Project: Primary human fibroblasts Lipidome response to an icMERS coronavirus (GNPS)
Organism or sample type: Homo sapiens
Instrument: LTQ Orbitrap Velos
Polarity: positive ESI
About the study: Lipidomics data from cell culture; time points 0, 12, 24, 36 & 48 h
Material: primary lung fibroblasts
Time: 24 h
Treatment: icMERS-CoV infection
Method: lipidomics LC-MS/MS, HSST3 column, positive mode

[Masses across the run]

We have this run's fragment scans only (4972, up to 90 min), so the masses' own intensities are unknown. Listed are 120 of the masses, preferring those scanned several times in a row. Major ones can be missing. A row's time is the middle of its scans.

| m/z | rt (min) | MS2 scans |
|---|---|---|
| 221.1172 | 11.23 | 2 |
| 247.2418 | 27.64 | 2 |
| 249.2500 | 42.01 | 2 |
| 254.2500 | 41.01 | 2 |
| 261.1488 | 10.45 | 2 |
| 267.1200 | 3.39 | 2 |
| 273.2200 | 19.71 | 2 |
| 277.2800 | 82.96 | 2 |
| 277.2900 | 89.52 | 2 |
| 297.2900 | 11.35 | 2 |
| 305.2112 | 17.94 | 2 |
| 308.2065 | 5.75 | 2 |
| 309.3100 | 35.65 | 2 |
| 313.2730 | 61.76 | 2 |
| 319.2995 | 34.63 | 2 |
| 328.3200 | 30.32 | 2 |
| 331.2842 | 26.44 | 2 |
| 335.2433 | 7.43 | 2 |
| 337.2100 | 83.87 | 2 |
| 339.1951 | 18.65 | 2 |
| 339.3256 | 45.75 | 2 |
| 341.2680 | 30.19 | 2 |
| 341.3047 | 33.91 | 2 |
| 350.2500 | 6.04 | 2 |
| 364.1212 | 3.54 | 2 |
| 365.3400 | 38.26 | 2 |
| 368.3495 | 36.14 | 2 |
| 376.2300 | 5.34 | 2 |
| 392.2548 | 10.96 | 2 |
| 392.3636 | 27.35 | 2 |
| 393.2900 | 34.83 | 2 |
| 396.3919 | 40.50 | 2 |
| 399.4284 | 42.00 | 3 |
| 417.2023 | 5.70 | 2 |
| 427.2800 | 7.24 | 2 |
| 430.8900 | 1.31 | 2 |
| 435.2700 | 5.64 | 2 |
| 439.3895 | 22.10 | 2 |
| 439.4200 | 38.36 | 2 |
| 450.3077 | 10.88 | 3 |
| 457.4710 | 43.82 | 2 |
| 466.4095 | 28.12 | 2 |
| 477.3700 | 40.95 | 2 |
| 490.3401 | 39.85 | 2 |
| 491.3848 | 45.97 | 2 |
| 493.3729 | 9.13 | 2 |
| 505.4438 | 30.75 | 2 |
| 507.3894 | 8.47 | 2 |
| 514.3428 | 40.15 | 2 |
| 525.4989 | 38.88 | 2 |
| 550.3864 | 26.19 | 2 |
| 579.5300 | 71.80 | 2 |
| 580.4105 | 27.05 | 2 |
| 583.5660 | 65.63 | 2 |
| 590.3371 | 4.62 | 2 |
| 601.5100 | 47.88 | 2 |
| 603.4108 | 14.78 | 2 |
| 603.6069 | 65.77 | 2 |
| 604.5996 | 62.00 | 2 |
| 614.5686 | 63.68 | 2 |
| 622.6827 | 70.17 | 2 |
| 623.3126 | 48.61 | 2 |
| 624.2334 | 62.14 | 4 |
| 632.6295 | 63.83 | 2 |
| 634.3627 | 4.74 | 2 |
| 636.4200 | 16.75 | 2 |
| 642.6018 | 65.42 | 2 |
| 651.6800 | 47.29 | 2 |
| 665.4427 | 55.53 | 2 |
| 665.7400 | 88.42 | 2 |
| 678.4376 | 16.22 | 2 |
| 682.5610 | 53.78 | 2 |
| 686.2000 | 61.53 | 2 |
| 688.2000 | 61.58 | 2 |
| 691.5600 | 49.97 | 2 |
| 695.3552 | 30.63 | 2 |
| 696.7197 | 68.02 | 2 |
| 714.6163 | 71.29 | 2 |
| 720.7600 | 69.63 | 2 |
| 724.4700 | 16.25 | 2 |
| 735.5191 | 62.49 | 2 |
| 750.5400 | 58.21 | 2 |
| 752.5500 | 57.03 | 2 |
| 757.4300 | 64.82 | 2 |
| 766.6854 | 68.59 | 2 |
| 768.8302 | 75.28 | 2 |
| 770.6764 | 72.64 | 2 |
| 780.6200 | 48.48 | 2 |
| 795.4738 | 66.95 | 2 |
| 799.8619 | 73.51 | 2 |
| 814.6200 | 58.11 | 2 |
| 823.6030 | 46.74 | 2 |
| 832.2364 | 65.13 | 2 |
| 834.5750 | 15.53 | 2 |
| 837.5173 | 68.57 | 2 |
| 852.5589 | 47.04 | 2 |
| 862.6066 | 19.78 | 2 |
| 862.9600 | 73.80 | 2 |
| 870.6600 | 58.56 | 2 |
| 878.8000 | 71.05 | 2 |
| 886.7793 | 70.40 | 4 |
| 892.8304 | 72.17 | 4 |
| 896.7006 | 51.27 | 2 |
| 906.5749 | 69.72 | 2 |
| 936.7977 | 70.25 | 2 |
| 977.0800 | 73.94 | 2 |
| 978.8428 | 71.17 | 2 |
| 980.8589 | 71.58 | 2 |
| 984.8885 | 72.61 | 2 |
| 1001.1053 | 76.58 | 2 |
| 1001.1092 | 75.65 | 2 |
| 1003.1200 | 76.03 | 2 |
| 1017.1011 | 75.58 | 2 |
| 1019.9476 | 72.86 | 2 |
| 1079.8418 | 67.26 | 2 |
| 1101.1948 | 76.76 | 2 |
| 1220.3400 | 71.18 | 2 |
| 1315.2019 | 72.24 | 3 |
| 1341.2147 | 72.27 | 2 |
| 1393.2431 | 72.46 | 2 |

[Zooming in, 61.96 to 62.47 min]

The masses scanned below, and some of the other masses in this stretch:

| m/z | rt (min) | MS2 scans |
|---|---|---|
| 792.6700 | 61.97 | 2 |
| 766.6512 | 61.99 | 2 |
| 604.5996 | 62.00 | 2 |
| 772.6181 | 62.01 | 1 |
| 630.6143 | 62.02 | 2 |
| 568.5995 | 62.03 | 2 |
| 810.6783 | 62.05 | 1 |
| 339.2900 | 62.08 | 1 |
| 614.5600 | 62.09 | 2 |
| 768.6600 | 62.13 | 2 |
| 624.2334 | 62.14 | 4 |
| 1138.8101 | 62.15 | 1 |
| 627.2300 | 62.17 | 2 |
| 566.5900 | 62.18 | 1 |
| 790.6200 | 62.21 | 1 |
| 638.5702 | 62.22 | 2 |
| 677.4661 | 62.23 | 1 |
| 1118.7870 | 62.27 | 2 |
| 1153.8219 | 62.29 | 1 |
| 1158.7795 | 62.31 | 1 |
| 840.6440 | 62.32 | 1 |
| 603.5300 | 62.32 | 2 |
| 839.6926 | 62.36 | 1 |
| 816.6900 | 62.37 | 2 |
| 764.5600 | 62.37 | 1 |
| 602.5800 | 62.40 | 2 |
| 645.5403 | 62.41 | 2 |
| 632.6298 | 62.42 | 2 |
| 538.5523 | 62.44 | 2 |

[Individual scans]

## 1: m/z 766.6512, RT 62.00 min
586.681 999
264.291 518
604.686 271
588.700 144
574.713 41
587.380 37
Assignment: The ion is C46H88NO7+. This scan alone may not settle the call. Much of the strong signal is not assigned to this ion.

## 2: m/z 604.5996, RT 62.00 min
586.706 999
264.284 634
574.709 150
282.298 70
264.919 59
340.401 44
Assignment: Likely inorganic or metal-containing ion.

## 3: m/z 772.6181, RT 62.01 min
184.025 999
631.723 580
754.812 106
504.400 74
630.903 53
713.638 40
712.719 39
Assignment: Tentative composition C44H87NO7P+. This scan alone may not settle the call.

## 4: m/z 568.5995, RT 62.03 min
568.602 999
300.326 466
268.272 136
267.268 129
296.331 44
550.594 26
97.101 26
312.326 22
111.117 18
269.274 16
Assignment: Tentative composition C37H78NO2+. This scan alone may not settle the call.
Peak formulas, by exact mass: 568.602 = C37H78NO2+ precursor; 550.594 = C37H76NO+ (H2O lost); 312.326 = C20H42NO+; 300.326 = C19H42NO+; 296.331 = C20H42N+; 267.268 = C18H35O+; 97.101 = C7H13+

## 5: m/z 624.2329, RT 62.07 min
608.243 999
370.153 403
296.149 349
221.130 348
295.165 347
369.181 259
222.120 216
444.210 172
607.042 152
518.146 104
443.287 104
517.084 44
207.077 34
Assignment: Likely siloxane background ion. This scan alone may not settle the call.

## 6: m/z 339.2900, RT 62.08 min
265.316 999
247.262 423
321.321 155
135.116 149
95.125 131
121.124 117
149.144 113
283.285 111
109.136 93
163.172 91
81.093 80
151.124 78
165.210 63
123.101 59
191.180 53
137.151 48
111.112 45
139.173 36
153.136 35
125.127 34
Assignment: The ion is C21H39O3+. This scan alone may not settle the call.

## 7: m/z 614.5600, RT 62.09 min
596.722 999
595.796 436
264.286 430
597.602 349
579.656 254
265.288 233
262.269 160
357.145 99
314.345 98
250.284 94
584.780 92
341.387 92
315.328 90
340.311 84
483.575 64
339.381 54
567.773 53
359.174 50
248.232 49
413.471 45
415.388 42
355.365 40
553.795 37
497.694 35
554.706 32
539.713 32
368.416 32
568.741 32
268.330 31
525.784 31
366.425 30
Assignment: Tentative composition C37H74NO5+. What was isolated is the M+2 isotope of that ion.

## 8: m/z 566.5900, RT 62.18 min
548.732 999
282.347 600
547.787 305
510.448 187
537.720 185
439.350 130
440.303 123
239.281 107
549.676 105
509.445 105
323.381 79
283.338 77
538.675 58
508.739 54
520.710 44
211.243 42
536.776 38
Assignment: Tentative composition C37H76NO2+. This scan alone may not settle the call.

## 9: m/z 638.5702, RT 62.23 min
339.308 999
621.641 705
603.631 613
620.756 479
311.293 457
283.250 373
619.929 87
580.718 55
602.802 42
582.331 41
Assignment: Tentative composition C39H76NO5+.
Peak formulas, by exact mass: 339.308 = C25H39+; 311.293 = C20H39O2+

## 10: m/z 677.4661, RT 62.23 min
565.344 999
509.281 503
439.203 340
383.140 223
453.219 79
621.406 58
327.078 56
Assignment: Tentative composition C43H66O4P+.
Peak formulas, by exact mass: 621.406 = C39H58O4P+ (C4H8 lost); 565.344 = C35H50O4P+; 509.281 = C31H42O4P+; 453.219 = C27H34O4P+; 439.203 = C26H32O4P+; 383.140 = C22H24O4P+

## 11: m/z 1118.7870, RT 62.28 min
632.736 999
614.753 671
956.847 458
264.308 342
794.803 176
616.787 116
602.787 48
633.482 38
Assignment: The ion is C60H112NO17+. This scan alone may not settle the call. Much of the strong signal is not assigned to this ion.

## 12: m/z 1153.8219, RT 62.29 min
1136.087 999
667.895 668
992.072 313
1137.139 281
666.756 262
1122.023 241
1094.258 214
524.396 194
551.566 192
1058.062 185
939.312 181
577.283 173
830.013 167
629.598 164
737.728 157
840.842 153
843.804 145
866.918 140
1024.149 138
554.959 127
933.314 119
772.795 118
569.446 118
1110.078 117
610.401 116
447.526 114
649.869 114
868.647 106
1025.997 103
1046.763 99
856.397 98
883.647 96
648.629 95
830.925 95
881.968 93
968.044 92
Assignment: Tentative composition C60H117N2O18+. Another ion of the same compound would help confirm this. Much of the strong signal is not assigned to this ion.

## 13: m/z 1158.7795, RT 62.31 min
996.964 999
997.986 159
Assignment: Tentative composition C60H113NNaO18+. This scan alone may not settle the call.

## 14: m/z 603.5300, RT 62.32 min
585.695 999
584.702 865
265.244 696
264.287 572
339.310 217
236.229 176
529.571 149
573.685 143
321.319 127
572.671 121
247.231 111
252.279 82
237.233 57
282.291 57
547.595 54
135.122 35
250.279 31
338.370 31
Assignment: The ion is C39H71O4+. This scan alone may not settle the call. Much of the strong signal is not assigned to this ion.

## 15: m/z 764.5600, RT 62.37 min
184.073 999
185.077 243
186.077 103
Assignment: Level 3: PC O-36:6 | C44H78NO7P | [M+H]+.
Peak formulas, by exact mass: 184.073 = C5H15NO4P+

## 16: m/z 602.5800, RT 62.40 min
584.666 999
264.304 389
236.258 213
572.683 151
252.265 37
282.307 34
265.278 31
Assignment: Tentative composition C40H76NO2+. This scan alone may not settle the call. Much of the strong signal is not assigned to this ion.

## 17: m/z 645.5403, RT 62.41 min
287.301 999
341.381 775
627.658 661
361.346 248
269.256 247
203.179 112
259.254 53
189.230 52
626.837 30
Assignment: The ion is C41H73O5+. This scan alone may not settle the call. Much of the strong signal is not assigned to this ion.

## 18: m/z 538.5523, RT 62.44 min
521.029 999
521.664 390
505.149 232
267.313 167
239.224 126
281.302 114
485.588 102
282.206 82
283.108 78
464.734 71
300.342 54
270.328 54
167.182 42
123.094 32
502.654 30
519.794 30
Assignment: Tentative composition C35H72NO2+. This scan alone may not settle the call.

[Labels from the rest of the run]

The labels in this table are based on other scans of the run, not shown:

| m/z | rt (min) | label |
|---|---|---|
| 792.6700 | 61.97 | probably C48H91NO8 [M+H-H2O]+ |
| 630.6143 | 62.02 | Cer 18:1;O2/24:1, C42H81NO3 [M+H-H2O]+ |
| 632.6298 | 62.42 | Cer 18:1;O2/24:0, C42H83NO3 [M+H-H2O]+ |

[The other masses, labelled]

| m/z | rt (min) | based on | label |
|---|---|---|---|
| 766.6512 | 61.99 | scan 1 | probably C46H88NO7+ (the spectrum may be mixed) |
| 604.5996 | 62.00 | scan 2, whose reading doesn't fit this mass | no label |
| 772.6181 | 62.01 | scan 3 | tentatively C44H87NO7P+ |
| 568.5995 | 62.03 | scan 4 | tentatively C37H78NO2+ |
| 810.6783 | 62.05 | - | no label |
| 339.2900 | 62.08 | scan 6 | probably C21H39O3+ |
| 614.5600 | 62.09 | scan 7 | perhaps an isotope peak of C37H74NO5+ |
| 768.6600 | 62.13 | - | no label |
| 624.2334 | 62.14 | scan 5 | probably a siloxane background ion |
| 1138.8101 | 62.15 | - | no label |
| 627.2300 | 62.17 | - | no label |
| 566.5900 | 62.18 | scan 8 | tentatively C37H76NO2+ |
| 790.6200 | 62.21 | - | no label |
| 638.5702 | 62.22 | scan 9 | tentatively C39H76NO5+ |
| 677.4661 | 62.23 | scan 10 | tentatively C43H66O4P+ |
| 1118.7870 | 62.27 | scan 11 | probably C60H112NO17+ (the spectrum may be mixed) |
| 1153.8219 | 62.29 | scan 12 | tentatively C60H117N2O18+ (the spectrum may be mixed) |
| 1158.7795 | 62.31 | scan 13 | tentatively C60H113NNaO18+ |
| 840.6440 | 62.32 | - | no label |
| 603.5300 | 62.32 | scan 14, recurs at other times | probably C39H71O4+ (the spectrum may be mixed) (perhaps background, or a peak's tail) |
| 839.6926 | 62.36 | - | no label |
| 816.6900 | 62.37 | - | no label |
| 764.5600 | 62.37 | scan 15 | PC O-36:6, C44H78NO7P [M+H]+ |
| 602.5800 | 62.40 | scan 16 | tentatively C40H76NO2+ (the spectrum may be mixed) |
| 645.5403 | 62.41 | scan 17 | probably C41H73O5+ (the spectrum may be mixed) |
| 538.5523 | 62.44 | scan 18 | tentatively C35H72NO2+ |